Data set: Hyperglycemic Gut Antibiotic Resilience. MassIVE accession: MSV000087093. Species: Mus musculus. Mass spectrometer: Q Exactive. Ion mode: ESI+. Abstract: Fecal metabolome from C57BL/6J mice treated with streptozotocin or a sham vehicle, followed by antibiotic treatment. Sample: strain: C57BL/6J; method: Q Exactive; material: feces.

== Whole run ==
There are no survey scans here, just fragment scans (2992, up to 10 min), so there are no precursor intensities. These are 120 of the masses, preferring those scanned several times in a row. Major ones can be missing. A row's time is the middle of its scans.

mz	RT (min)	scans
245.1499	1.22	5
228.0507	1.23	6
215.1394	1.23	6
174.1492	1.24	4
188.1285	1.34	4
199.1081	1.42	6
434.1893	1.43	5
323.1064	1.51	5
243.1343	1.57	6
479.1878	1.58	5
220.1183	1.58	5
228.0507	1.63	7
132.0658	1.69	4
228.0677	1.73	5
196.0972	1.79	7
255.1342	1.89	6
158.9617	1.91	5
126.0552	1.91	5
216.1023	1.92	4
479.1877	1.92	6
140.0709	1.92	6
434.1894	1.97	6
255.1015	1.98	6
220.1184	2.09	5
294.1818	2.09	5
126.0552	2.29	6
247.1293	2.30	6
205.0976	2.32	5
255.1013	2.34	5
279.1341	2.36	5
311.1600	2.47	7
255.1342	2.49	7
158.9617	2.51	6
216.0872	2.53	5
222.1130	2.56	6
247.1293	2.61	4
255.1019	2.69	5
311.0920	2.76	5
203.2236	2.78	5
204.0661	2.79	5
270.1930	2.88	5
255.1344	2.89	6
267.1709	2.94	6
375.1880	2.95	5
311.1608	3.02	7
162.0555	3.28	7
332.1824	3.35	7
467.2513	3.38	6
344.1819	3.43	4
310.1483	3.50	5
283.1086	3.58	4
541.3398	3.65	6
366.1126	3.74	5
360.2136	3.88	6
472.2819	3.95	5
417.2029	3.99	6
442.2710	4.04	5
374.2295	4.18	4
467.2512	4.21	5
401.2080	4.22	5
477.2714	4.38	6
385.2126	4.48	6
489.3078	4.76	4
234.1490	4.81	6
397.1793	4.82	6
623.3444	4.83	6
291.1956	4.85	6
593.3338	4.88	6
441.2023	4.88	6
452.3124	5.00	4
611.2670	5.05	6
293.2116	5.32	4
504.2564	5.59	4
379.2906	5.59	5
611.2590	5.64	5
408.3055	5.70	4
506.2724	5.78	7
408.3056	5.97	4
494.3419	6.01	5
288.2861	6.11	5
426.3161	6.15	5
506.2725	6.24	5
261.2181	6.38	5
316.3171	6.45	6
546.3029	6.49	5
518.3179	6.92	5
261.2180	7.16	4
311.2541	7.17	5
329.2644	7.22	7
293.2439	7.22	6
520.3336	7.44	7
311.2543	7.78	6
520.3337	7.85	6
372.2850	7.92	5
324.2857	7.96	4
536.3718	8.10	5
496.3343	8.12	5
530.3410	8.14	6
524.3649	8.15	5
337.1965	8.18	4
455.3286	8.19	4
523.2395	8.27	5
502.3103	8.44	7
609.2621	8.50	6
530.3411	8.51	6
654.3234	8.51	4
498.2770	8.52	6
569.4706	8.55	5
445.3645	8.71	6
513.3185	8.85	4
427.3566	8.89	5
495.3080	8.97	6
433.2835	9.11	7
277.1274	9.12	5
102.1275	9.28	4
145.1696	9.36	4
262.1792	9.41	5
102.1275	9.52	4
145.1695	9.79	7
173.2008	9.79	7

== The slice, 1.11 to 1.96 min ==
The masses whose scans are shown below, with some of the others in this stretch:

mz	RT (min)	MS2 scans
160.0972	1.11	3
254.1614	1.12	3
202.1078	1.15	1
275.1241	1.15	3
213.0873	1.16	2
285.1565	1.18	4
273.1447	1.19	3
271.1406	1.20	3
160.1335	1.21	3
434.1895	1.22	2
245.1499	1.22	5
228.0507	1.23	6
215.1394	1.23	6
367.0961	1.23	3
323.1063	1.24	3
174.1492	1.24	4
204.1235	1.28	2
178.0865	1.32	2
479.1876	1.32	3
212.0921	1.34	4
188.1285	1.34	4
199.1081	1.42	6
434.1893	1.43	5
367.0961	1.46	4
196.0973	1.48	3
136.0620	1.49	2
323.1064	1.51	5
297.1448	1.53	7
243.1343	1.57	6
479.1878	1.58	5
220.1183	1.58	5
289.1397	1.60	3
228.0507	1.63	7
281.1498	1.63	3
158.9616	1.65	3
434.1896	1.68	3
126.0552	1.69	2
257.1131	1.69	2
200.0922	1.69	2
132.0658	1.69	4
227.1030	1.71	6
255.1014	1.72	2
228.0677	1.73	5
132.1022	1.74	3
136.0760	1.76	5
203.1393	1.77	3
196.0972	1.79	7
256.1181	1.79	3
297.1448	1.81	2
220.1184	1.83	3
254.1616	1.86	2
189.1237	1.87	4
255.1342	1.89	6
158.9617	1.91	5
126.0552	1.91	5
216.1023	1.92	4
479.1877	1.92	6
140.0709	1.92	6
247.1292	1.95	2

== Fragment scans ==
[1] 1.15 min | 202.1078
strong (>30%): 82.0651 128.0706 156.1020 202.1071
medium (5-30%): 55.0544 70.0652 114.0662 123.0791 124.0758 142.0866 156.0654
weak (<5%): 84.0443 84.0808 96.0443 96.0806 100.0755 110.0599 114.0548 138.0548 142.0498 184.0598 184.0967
Composition C9H16NO4+; not identified further. Likely class: Carboxylic acids and derivatives.
Annotated peaks:
55.0544: C4H7+ loss of C5H9NO4
70.0652: C4H8N+ loss of C5H8O4
82.0651: C5H8N+ loss of C4H8O4
114.0548: C5H8NO2+ loss of C4H8O2
124.0758: C7H10NO+ loss of C2H6O3
128.0706: C6H10NO2+ loss of C3H6O2
138.0548: C7H8NO2+
142.0866: C7H12NO2+ loss of C2H4O2
156.0654: C7H10NO3+ loss of C2H6O
156.1020: C8H14NO2+ loss of CH2O2
184.0967: C9H14NO3+ loss of H2O
202.1071: precursor

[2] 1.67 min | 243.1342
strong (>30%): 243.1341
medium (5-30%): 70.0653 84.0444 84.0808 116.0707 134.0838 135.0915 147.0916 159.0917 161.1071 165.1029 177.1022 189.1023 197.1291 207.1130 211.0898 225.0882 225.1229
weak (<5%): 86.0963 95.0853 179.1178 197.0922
Ion C11H19N2O4+, likely [M+H]+ of C11H18N2O4; structure open. Likely class: Diazines.
Annotated peaks:
70.0653: C4H8N+ loss of C7H11NO4
84.0444: C4H6NO+ loss of C7H13NO3
84.0808: C5H10N+ loss of C6H9NO4
86.0963: C5H12N+ loss of C6H7NO4
95.0853: C7H11+ loss of C4H8N2O4
116.0707: C5H10NO2+ loss of C6H9NO2
134.0838: C8H10N2+•
135.0915: C8H11N2+ loss of C3H8O4
147.0916: C9H11N2+
159.0917: C10H11N2+
161.1071: C10H13N2+
165.1029: C9H13N2O+ loss of C2H6O3
177.1022: C10H13N2O+
179.1178: C10H15N2O+ loss of CH2O2 + H2O
189.1023: C11H13N2O+ loss of 3 H2O
197.0922: C9H13N2O3+ loss of C2H6O
197.1291: C10H17N2O2+ loss of CH2O2
207.1130: C11H15N2O2+ loss of 2 H2O
225.1229: C11H17N2O3+ loss of H2O
243.1341: precursor

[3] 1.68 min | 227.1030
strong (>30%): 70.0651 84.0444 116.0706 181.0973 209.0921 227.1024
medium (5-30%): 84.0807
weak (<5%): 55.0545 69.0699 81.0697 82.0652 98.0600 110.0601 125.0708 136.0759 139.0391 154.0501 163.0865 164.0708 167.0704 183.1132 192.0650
PyroGlu-Pro, C10H14N2O4, [M+H]+, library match (level 2). SMILES O=C1CCC(C(=O)N2CCCC2C(=O)O)N1. Compound class: Organic acids and derivatives > Carboxylic acids and derivatives.
Annotated peaks:
70.0651: C4H8N+ pyrrolinium (proline/pyrrolidine immonium)
84.0444: C4H6NO+ loss of C6H9NO3
84.0807: C5H10N+ loss of C5H5NO4
98.0600: C5H8NO+ loss of C5H7NO3
116.0706: C5H10NO2+ loss of C5H5NO2
125.0708: C6H9N2O+ loss of C4H6O3
181.0973: C9H13N2O2+ loss of CH2O2
209.0921: C10H13N2O3+ loss of H2O
227.1024: precursor

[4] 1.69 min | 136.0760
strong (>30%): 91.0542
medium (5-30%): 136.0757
Composition C8H10NO+; not identified further. Likely class: Benzene and substituted derivatives.
Annotated peaks:
91.0542: C7H7+ loss of CH3NO
136.0757: precursor

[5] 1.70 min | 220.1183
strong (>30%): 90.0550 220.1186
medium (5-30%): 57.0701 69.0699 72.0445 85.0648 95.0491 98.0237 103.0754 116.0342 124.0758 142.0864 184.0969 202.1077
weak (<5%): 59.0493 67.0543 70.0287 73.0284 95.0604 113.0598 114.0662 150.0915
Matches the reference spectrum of pantothenic acid. Formula C9H17NO5, ion [M+H]+, structure CC(C)(CO)C(O)C(=O)NCCC(=O)O. Compound class: Organooxygen compounds.
Annotated peaks:
57.0701: C4H9+ loss of C5H9NO5
59.0493: C3H7O+ loss of C6H11NO4
67.0543: C5H7+ loss of C4H11NO5
69.0699: C5H9+ loss of C4H9NO5
70.0287: C3H4NO+ loss of C6H14O4
72.0445: C3H6NO+ loss of C6H12O4
73.0284: C3H5O2+ loss of C6H13NO3
85.0648: C5H9O+ loss of C4H9NO4
90.0550: C3H8NO2+ loss of C6H10O3
95.0491: C6H7O+
98.0237: C4H4NO2+
103.0754: C5H11O2+ loss of C4H7NO3
113.0598: C6H9O2+ loss of C3H9NO3
116.0342: C4H6NO3+ loss of C5H12O2
124.0758: C7H10NO+
142.0864: C7H12NO2+ loss of C2H6O3
184.0969: C9H14NO3+ loss of 2 H2O
202.1077: C9H16NO4+ loss of H2O
220.1186: precursor

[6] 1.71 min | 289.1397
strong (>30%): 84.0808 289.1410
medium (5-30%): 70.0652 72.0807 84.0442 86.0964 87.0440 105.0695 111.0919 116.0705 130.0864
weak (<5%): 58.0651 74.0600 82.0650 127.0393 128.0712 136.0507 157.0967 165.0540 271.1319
Ion C12H21N2O6+, likely [M+H]+ of C12H20N2O6; structure open. Likely class: Carboxylic acids and derivatives.
Annotated peaks:
58.0651: C3H8N+
70.0652: C4H8N+
72.0807: C4H10N+
82.0650: C5H8N+
84.0442: C4H6NO+
84.0808: C5H10N+
86.0964: C5H12N+
87.0440: C4H7O2+
105.0695: C8H9+ loss of C4H12N2O6
111.0919: C6H11N2+ loss of C6H10O6
116.0705: C5H10NO2+ loss of C7H11NO4
127.0393: C6H7O3+ loss of C6H14N2O3
128.0712: C6H10NO2+ loss of C6H11NO4
130.0864: C6H12NO2+ loss of C6H9NO4
157.0967: C7H13N2O2+ loss of C5H8O4
289.1410: precursor
Ranked candidates for C12H20N2O6 [M+H]+:
0.09 NCCCCC(NC(=O)CCCC(=O)C(=O)O)C(=O)O (in silico)
0.03 CC(=O)NCCCC(NC(=O)CCCC(=O)O)C(=O)O (in silico)
0.88 none of these

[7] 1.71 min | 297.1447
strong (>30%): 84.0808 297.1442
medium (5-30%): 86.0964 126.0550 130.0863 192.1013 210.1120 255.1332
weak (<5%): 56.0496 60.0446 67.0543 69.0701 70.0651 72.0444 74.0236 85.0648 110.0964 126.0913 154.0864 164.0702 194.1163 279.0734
Ion C14H21N2O5+, likely [M+H]+ of C14H20N2O5; structure open. Likely class: Carboxylic acids and derivatives.
Annotated peaks:
60.0446: C2H6NO+
67.0543: C5H7+
69.0701: C5H9+
84.0808: C5H10N+
85.0648: C5H9O+
86.0964: C5H12N+
110.0964: C7H12N+ loss of C7H9NO5
126.0550: C6H8NO2+ loss of C8H13NO3
126.0913: C7H12NO+ loss of C7H9NO4
130.0863: C6H12NO2+ loss of C8H9NO3
154.0864: C8H12NO2+ loss of C6H9NO3
192.1013: C11H14NO2+ loss of C3H7NO3
210.1120: C11H16NO3+ loss of C3H5NO2
255.1332: C12H19N2O4+ loss of C2H2O
297.1442: precursor
Ranked candidates for C14H20N2O5 [M+H]+:
0.10 CC(=O)NC(CCCCn1cc(O)c(=O)cc1C)C(=O)O (in silico)
0.07 CC(=O)NC(CCCCn1ccc(=O)c(O)c1C)C(=O)O (in silico)
0.83 none of these

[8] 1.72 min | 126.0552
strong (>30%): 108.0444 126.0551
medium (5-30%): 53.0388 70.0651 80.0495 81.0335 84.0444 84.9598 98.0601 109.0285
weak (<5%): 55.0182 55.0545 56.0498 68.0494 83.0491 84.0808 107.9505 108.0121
Composition C6H8NO2+; not identified further.
Annotated peaks:
53.0388: C4H5+ loss of C2H3NO2
55.0545: C4H7+ loss of C2HNO2
56.0498: C3H6N+ loss of C3H2O2
70.0651: C4H8N+ loss of C2O2
80.0495: C5H6N+ loss of CH2O2
81.0335: C5H5O+ loss of CH3NO
84.0444: C4H6NO+ loss of C2H2O
98.0601: C5H8NO+ loss of CO
108.0444: C6H6NO+ loss of H2O
109.0285: C6H5O2+ loss of NH3
126.0551: precursor

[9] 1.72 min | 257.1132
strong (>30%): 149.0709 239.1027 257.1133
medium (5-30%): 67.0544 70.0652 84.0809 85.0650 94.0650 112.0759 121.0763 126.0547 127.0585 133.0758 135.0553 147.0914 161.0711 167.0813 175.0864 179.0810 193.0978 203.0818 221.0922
Ion C11H17N2O5+, likely [M+H]+ of C11H16N2O5; structure open.
Annotated peaks:
67.0544: C5H7+ loss of C6H10N2O5
70.0652: C4H8N+ loss of C7H9NO5
84.0809: C5H10N+ loss of C6H7NO5
85.0650: C5H9O+ loss of C6H8N2O4
94.0650: C6H8N+ loss of C5H9NO5
112.0759: C6H10NO+ loss of C5H7NO4
121.0763: C7H9N2+ loss of C4H8O5
126.0547: C6H8NO2+ loss of C5H9NO3
133.0758: C8H9N2+ loss of C3H8O5
135.0553: C7H7N2O+ loss of C4H10O4
147.0914: C9H11N2+ loss of C2H6O5
149.0709: C8H9N2O+ loss of C3H8O4
161.0711: C9H9N2O+
167.0813: C8H11N2O2+ loss of C3H6O3
175.0864: C10H11N2O+
179.0810: C9H11N2O2+ loss of C2H6O3
193.0978: C10H13N2O2+ loss of CH2O2 + H2O
203.0818: C11H11N2O2+ loss of 3 H2O
221.0922: C11H13N2O3+ loss of 2 H2O
239.1027: C11H15N2O4+ loss of H2O
257.1133: precursor

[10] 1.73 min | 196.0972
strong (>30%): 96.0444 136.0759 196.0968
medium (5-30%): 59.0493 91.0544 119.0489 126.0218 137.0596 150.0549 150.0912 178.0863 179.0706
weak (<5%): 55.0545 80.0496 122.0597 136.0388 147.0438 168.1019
Composition C10H14NO3+; not identified further.
Annotated peaks:
59.0493: C3H7O+ loss of C7H7NO2
91.0544: C7H7+ loss of C3H7NO3
96.0444: C5H6NO+ loss of C5H8O2
119.0489: C8H7O+ loss of C2H7NO2
136.0759: C8H10NO+ loss of C2H4O2
137.0596: C8H9O2+ loss of C2H5NO
150.0549: C8H8NO2+ loss of C2H6O
150.0912: C9H12NO+ loss of CH2O2
168.1019: C9H14NO2+ loss of CO
178.0863: C10H12NO2+ loss of H2O
179.0706: C10H11O3+ loss of NH3
196.0968: precursor

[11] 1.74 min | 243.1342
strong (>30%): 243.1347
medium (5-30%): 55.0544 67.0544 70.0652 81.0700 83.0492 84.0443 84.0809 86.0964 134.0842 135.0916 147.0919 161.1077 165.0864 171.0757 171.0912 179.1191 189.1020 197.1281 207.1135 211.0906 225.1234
Ion C11H19N2O4+, likely [M+H]+ of C11H18N2O4; structure open.
Annotated peaks:
55.0544: C4H7+ loss of C7H12N2O4
67.0544: C5H7+ loss of C6H12N2O4
70.0652: C4H8N+ loss of C7H11NO4
81.0700: C6H9+ loss of C5H10N2O4
83.0492: C5H7O+ loss of C6H12N2O3
84.0443: C4H6NO+ loss of C7H13NO3
84.0809: C5H10N+ loss of C6H9NO4
86.0964: C5H12N+ loss of C6H7NO4
134.0842: C8H10N2+•
135.0916: C8H11N2+ loss of C3H8O4
147.0919: C9H11N2+
161.1077: C10H13N2+
165.0864: C5H13N2O4+ loss of C6H6
171.0757: C7H11N2O3+ loss of C4H8O
171.0912: C11H11N2+
189.1020: C11H13N2O+ loss of 3 H2O
197.1281: C10H17N2O2+ loss of CH2O2
207.1135: C11H15N2O2+ loss of 2 H2O
225.1234: C11H17N2O3+ loss of H2O
243.1347: precursor

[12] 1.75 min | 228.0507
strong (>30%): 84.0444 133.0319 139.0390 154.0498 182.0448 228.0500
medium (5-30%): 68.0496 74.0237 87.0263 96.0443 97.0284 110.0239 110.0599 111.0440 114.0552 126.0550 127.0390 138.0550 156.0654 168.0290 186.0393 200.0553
Best ion formula, uncertain: C9H10NO6+.
Annotated peaks:
68.0496: C4H6N+ loss of C5H4O6
74.0237: C2H4NO2+ loss of C7H6O4
84.0444: C4H6NO+ loss of C5H4O5
96.0443: C5H6NO+ loss of C4H4O5
97.0284: C5H5O2+ loss of C4H5NO4
110.0239: C5H4NO2+ loss of C4H6O4
110.0599: C6H8NO+ loss of C3H2O5
111.0440: C6H7O2+ loss of C3H3NO4
114.0552: C5H8NO2+ loss of C4H2O4
126.0550: C6H8NO2+ loss of C3H2O4
127.0390: C6H7O3+ loss of C3H3NO3
138.0550: C7H8NO2+ loss of C2H2O4
139.0390: C7H7O3+ loss of C2H3NO3
154.0498: C7H8NO3+ loss of C2H2O3
156.0654: C7H10NO3+ loss of C2O3
168.0290: C7H6NO4+ loss of C2H4O2
182.0448: C8H8NO4+ loss of CH2O2
186.0393: C7H8NO5+ loss of C2H2O
200.0553: C8H10NO5+ loss of CO
228.0500: precursor

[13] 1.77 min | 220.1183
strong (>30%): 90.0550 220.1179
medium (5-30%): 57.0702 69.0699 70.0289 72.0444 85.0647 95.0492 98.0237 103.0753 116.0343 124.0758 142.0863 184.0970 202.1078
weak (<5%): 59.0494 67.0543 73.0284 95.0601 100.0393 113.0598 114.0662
Putatively pantothenic acid (C9H17NO5, [M+H]+): CC(C)(CO)C(O)C(=O)NCCC(=O)O. Compound class: Organic oxygen compounds > Organooxygen compounds.
Annotated peaks:
57.0702: C4H9+ loss of C5H9NO5
59.0494: C3H7O+ loss of C6H11NO4
67.0543: C5H7+ loss of C4H11NO5
69.0699: C5H9+ loss of C4H9NO5
70.0289: C3H4NO+ loss of C6H14O4
72.0444: C3H6NO+ loss of C6H12O4
73.0284: C3H5O2+ loss of C6H13NO3
85.0647: C5H9O+ loss of C4H9NO4
90.0550: C3H8NO2+ loss of C6H10O3
95.0492: C6H7O+
98.0237: C4H4NO2+
100.0393: C4H6NO2+ loss of C5H12O3
103.0753: C5H11O2+ loss of C4H7NO3
113.0598: C6H9O2+ loss of C3H9NO3
116.0343: C4H6NO3+ loss of C5H12O2
124.0758: C7H10NO+
142.0863: C7H12NO2+ loss of C2H6O3
184.0970: C9H14NO3+ loss of 2 H2O
202.1078: C9H16NO4+ loss of H2O
220.1179: precursor

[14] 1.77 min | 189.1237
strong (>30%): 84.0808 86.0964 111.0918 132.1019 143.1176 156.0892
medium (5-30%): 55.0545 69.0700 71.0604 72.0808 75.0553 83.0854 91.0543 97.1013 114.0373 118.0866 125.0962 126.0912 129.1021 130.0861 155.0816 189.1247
Ion C8H17N2O3+, likely [M+H]+ of C8H16N2O3; structure open. Likely class: Carboxylic acids and derivatives.
Annotated peaks:
55.0545: C4H7+ loss of C4H10N2O3
69.0700: C5H9+ loss of C3H8N2O3
71.0604: C3H7N2+ loss of C5H10O3
72.0808: C4H10N+ loss of C4H7NO3
75.0553: C2H7N2O+ loss of C6H10O2
83.0854: C6H11+ loss of C2H6N2O3
84.0808: C5H10N+ loss of C3H7NO3
86.0964: C5H12N+ loss of C3H5NO3
91.0543: C7H7+
97.1013: C7H13+ loss of CH4N2O3
111.0918: C6H11N2+ loss of C2H6O3
118.0866: C5H12NO2+ loss of C3H5NO
126.0912: C7H12NO+ loss of CH5NO2
129.1021: C6H13N2O+ loss of C2H4O2
130.0861: C6H12NO2+ loss of C2H5NO
132.1019: C6H14NO2+ loss of C2H3NO
143.1176: C7H15N2O+ loss of CH2O2
155.0816: C7H11N2O2+
189.1247: precursor

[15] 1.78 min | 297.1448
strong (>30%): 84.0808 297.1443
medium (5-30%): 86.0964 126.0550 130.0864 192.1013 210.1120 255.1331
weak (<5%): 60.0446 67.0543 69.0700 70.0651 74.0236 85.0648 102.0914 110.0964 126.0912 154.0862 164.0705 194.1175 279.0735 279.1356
Ion C14H21N2O5+, likely [M+H]+ of C14H20N2O5; structure open. Likely class: Carboxylic acids and derivatives.
Annotated peaks:
60.0446: C2H6NO+
67.0543: C5H7+
69.0700: C5H9+
70.0651: C4H8N+
74.0236: C2H4NO2+
84.0808: C5H10N+
85.0648: C5H9O+
86.0964: C5H12N+
110.0964: C7H12N+ loss of C7H9NO5
126.0550: C6H8NO2+ loss of C8H13NO3
126.0912: C7H12NO+ loss of C7H9NO4
130.0864: C6H12NO2+ loss of C8H9NO3
154.0862: C8H12NO2+ loss of C6H9NO3
164.0705: C9H10NO2+ loss of C5H11NO3
192.1013: C11H14NO2+ loss of C3H7NO3
194.1175: C11H16NO2+ loss of C3H5NO3
210.1120: C11H16NO3+ loss of C3H5NO2
255.1331: C12H19N2O4+ loss of C2H2O
297.1443: precursor
Ranked candidates for C14H20N2O5 [M+H]+:
0.10 CC(=O)NC(CCCCn1cc(O)c(=O)cc1C)C(=O)O (in silico)
0.07 CC(=O)NC(CCCCn1ccc(=O)c(O)c1C)C(=O)O (in silico)
0.83 none of these

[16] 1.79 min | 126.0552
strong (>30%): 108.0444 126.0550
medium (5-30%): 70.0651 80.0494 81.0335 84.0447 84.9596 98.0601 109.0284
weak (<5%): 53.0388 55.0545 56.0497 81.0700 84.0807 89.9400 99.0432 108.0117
Composition C6H8NO2+; not identified further.
Annotated peaks:
53.0388: C4H5+ loss of C2H3NO2
55.0545: C4H7+ loss of C2HNO2
56.0497: C3H6N+ loss of C3H2O2
70.0651: C4H8N+ loss of C2O2
80.0494: C5H6N+ loss of CH2O2
81.0335: C5H5O+ loss of CH3NO
84.0447: C4H6NO+ loss of C2H2O
98.0601: C5H8NO+ loss of CO
108.0444: C6H6NO+ loss of H2O
109.0284: C6H5O2+ loss of NH3
126.0550: precursor

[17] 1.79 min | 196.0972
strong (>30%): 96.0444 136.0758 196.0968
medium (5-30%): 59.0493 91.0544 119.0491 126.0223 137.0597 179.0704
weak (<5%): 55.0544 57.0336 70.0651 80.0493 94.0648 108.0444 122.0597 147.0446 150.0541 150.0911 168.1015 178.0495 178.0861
Composition C10H14NO3+; not identified further.
Annotated peaks:
59.0493: C3H7O+ loss of C7H7NO2
91.0544: C7H7+ loss of C3H7NO3
96.0444: C5H6NO+ loss of C5H8O2
119.0491: C8H7O+ loss of C2H7NO2
136.0758: C8H10NO+ loss of C2H4O2
137.0597: C8H9O2+ loss of C2H5NO
150.0911: C9H12NO+ loss of CH2O2
168.1015: C9H14NO2+ loss of CO
178.0861: C10H12NO2+ loss of H2O
179.0704: C10H11O3+ loss of NH3
196.0968: precursor

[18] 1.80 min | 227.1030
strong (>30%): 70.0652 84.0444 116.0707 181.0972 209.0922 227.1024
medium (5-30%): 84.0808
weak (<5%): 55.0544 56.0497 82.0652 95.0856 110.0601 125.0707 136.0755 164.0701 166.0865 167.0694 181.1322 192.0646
Level 2: PyroGlu-Pro | C10H14N2O4 | [M+H]+ | O=C1CCC(C(=O)N2CCCC2C(=O)O)N1. Belongs to Carboxylic acids and derivatives.
Annotated peaks:
56.0497: C3H6N+ loss of C7H9NO4
70.0652: C4H8N+ pyrrolinium (proline/pyrrolidine immonium)
84.0444: C4H6NO+ loss of C6H9NO3
84.0808: C5H10N+ loss of C5H5NO4
116.0707: C5H10NO2+ loss of C5H5NO2
125.0707: C6H9N2O+ loss of C4H6O3
181.0972: C9H13N2O2+ loss of CH2O2
209.0922: C10H13N2O3+ loss of H2O
227.1024: precursor

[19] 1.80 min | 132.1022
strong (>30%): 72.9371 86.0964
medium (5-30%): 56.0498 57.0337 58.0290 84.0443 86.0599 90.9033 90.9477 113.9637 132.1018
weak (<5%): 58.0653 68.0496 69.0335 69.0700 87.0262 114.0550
Ion C6H14NO2+, likely [M+H]+ of C6H13NO2; structure open. Likely class: Carboxylic acids and derivatives.
Annotated peaks:
56.0498: C3H6N+ loss of C3H8O2
57.0337: C3H5O+ loss of C3H9NO
58.0290: C2H4NO+ loss of C4H10O
68.0496: C4H6N+
84.0443: C4H6NO+
86.0599: C4H8NO+ loss of C2H6O
86.0964: C5H12N+ loss of CH2O2
132.1018: precursor
Ranked candidates for C6H13NO2 [M+H]+:
0.17 Leucine, CC(C)CC(N)C(=O)O
0.14 Isoleucine, CCC(C)C(N)C(=O)O
0.69 none of these

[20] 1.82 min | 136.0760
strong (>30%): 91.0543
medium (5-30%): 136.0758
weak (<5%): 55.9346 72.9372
Composition C8H10NO+; not identified further. Likely class: Benzene and substituted derivatives.
Annotated peaks:
91.0543: C7H7+ loss of CH3NO
136.0758: precursor

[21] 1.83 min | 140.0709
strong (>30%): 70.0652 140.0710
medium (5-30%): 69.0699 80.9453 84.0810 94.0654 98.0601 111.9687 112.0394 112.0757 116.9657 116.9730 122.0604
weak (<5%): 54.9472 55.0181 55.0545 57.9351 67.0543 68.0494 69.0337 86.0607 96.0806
Composition C7H10NO2+; not identified further.
Annotated peaks:
55.0181: C3H3O+ loss of C4H7NO
55.0545: C4H7+ loss of C3H3NO2
67.0543: C5H7+ loss of C2H3NO2
68.0494: C4H6N+ loss of C3H4O2
69.0337: C4H5O+ loss of C3H5NO
69.0699: C5H9+ loss of C2HNO2
70.0652: C4H8N+ loss of C3H2O2
84.0810: C5H10N+ loss of C2O2
86.0607: C4H8NO+ loss of C3H2O
94.0654: C6H8N+ loss of CH2O2
96.0806: C6H10N+ loss of CO2
98.0601: C5H8NO+ loss of C2H2O
112.0394: C5H6NO2+ loss of C2H4
112.0757: C6H10NO+ loss of CO
122.0604: C7H8NO+ loss of H2O
140.0710: precursor

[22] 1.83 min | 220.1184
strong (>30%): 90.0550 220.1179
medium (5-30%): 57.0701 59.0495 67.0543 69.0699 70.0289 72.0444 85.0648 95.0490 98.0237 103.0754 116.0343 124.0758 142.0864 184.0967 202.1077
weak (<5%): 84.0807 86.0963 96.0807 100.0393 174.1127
Neutral formula C9H17NO5 ([M+H]+); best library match pantothenic acid, SMILES CC(C)(CO)C(O)C(=O)NCCC(=O)O. Belongs to Organooxygen compounds.
Annotated peaks:
57.0701: C4H9+ loss of C5H9NO5
59.0495: C3H7O+ loss of C6H11NO4
67.0543: C5H7+ loss of C4H11NO5
69.0699: C5H9+ loss of C4H9NO5
70.0289: C3H4NO+ loss of C6H14O4
72.0444: C3H6NO+ loss of C6H12O4
85.0648: C5H9O+ loss of C4H9NO4
86.0963: C5H12N+ loss of C4H6O5
90.0550: C3H8NO2+ loss of C6H10O3
95.0490: C6H7O+
96.0807: C6H10N+ loss of C3H8O5
98.0237: C4H4NO2+
100.0393: C4H6NO2+ loss of C5H12O3
103.0754: C5H11O2+ loss of C4H7NO3
116.0343: C4H6NO3+ loss of C5H12O2
124.0758: C7H10NO+
142.0864: C7H12NO2+ loss of C2H6O3
174.1127: C8H16NO3+ loss of CH2O2
184.0967: C9H14NO3+ loss of 2 H2O
202.1077: C9H16NO4+ loss of H2O
220.1179: precursor

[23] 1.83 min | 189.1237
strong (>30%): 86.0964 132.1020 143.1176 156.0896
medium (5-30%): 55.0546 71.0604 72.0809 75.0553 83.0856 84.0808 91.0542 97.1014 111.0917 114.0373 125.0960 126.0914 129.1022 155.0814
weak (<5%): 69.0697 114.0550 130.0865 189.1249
Ion C8H17N2O3+, likely [M+H]+ of C8H16N2O3; structure open. Likely class: Carboxylic acids and derivatives.
Annotated peaks:
55.0546: C4H7+ loss of C4H10N2O3
69.0697: C5H9+ loss of C3H8N2O3
71.0604: C3H7N2+ loss of C5H10O3
72.0809: C4H10N+ loss of C4H7NO3
75.0553: C2H7N2O+ loss of C6H10O2
83.0856: C6H11+ loss of C2H6N2O3
84.0808: C5H10N+ loss of C3H7NO3
86.0964: C5H12N+ loss of C3H5NO3
91.0542: C7H7+
97.1014: C7H13+ loss of CH4N2O3
111.0917: C6H11N2+ loss of C2H6O3
114.0550: C5H8NO2+ loss of C3H9NO
126.0914: C7H12NO+ loss of CH5NO2
129.1022: C6H13N2O+ loss of C2H4O2
132.1020: C6H14NO2+ loss of C2H3NO
143.1176: C7H15N2O+ loss of CH2O2
155.0814: C7H11N2O2+
189.1249: precursor
Ranked candidates for C8H16N2O3 [M+H]+:
0.14 Gly-Ile, CCC(C)C(NC(=O)CN)C(=O)O
0.12 Gly-Leu, CC(C)CC(NC(=O)CN)C(=O)O
0.74 none of these

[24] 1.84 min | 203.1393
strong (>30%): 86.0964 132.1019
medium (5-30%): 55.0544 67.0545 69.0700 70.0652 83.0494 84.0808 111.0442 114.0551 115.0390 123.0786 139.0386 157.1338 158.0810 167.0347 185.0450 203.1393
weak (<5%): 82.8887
Ion C9H19N2O3+, likely [M+H]+ of C9H18N2O3; structure open. Likely class: Carboxylic acids and derivatives.
Annotated peaks:
55.0544: C4H7+ loss of C5H12N2O3
67.0545: C5H7+ loss of C4H12N2O3
69.0700: C5H9+ loss of C4H10N2O3
70.0652: C4H8N+ loss of C5H11NO3
83.0494: C5H7O+ loss of C4H12N2O2
84.0808: C5H10N+ loss of C4H9NO3
86.0964: C5H12N+ loss of C4H7NO3
111.0442: C6H7O2+
114.0551: C5H8NO2+ loss of C4H11NO
115.0390: C5H7O3+ loss of C4H12N2
132.1019: C6H14NO2+ loss of C3H5NO
157.1338: C8H17N2O+ loss of CH2O2
158.0810: C7H12NO3+ loss of C2H7N
203.1393: precursor
Ranked candidates for C9H18N2O3 [M+H]+:
0.31 Ala-Leu, CC(C)CC(NC(=O)C(C)N)C(=O)O
0.08 Ala-Ile, CCC(C)C(NC(=O)C(C)N)C(=O)O
0.61 none of these

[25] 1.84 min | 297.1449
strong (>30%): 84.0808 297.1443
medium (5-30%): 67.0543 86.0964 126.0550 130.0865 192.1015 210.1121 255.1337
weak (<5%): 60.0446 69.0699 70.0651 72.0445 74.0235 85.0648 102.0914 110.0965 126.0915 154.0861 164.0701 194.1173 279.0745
Ion C14H21N2O5+, likely [M+H]+ of C14H20N2O5; structure open. Likely class: Carboxylic acids and derivatives.
Annotated peaks:
60.0446: C2H6NO+
67.0543: C5H7+
69.0699: C5H9+
72.0445: C3H6NO+
84.0808: C5H10N+
85.0648: C5H9O+
86.0964: C5H12N+
110.0965: C7H12N+ loss of C7H9NO5
126.0550: C6H8NO2+ loss of C8H13NO3
126.0915: C7H12NO+ loss of C7H9NO4
130.0865: C6H12NO2+ loss of C8H9NO3
154.0861: C8H12NO2+ loss of C6H9NO3
164.0701: C9H10NO2+ loss of C5H11NO3
192.1015: C11H14NO2+ loss of C3H7NO3
194.1173: C11H16NO2+ loss of C3H5NO3
210.1121: C11H16NO3+ loss of C3H5NO2
255.1337: C12H19N2O4+ loss of C2H2O
297.1443: precursor
Ranked candidates for C14H20N2O5 [M+H]+:
0.10 CC(=O)NC(CCCCn1cc(O)c(=O)cc1C)C(=O)O (in silico)
0.07 CC(=O)NC(CCCCn1ccc(=O)c(O)c1C)C(=O)O (in silico)
0.83 none of these

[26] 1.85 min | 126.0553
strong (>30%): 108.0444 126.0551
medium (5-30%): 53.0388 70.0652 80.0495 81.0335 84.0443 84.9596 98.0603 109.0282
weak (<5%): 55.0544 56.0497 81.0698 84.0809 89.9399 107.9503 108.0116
Composition C6H8NO2+; not identified further.
Annotated peaks:
53.0388: C4H5+ loss of C2H3NO2
70.0652: C4H8N+ loss of C2O2
80.0495: C5H6N+ loss of CH2O2
81.0335: C5H5O+ loss of CH3NO
84.0443: C4H6NO+ loss of C2H2O
98.0603: C5H8NO+ loss of CO
108.0444: C6H6NO+ loss of H2O
109.0282: C6H5O2+ loss of NH3
126.0551: precursor

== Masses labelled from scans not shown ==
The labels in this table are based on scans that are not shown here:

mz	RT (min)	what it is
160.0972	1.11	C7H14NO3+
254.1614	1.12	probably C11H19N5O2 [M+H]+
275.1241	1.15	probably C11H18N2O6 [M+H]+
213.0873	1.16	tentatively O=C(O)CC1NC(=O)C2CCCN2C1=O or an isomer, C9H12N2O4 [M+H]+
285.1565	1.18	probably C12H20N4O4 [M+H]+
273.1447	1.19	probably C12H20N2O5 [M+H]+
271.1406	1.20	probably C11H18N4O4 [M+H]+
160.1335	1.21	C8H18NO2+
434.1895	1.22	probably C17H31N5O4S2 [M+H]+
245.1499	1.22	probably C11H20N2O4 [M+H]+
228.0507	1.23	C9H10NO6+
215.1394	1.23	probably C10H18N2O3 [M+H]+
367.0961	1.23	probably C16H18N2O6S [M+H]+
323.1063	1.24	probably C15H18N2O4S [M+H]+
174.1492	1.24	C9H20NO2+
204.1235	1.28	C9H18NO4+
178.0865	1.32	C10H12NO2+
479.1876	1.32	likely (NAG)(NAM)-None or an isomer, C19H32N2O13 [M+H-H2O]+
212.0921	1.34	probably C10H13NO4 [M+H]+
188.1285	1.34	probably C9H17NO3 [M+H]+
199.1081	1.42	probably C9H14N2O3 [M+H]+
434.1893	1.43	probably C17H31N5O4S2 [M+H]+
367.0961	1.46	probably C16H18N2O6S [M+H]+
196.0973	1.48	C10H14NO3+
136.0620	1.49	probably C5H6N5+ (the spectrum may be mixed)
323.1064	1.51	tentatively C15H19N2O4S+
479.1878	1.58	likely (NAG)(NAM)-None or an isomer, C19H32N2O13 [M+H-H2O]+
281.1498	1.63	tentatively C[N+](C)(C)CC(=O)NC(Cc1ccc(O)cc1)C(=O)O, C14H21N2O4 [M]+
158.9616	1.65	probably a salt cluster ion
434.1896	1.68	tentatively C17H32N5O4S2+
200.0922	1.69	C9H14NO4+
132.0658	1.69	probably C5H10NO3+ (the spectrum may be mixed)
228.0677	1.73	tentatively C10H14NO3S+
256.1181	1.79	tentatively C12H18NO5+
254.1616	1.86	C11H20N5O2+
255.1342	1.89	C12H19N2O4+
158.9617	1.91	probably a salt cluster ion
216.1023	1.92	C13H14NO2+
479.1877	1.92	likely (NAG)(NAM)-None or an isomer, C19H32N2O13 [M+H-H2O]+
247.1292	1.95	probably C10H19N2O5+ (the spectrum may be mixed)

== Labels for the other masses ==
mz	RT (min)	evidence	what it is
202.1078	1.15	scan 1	C9H16NO4+
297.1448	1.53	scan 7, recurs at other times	probably C14H20N2O5 [M+H]+ (perhaps background, or a peak's tail)
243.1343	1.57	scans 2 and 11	probably C11H18N2O4 [M+H]+
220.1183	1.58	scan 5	putatively pantothenic acid, C9H17NO5 [M+H]+
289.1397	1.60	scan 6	probably C12H20N2O6 [M+H]+
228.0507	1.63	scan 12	tentatively C9H10NO6+
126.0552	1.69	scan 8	C6H8NO2+
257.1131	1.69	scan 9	probably C11H16N2O5 [M+H]+
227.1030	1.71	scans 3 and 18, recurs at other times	putatively PyroGlu-Pro, C10H14N2O4 [M+H]+ (perhaps background, or a peak's tail)
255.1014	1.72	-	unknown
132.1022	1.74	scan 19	probably C6H13NO2 [M+H]+
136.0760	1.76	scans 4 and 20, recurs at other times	C8H10NO+ (perhaps background, or a peak's tail)
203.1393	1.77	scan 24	probably C9H18N2O3 [M+H]+
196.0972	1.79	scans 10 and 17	C10H14NO3+
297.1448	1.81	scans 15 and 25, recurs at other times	probably C14H20N2O5 [M+H]+ (perhaps background, or a peak's tail)
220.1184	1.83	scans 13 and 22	putatively pantothenic acid, C9H17NO5 [M+H]+
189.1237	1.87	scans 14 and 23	probably C8H16N2O3 [M+H]+
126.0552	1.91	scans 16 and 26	C6H8NO2+
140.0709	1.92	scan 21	C7H10NO2+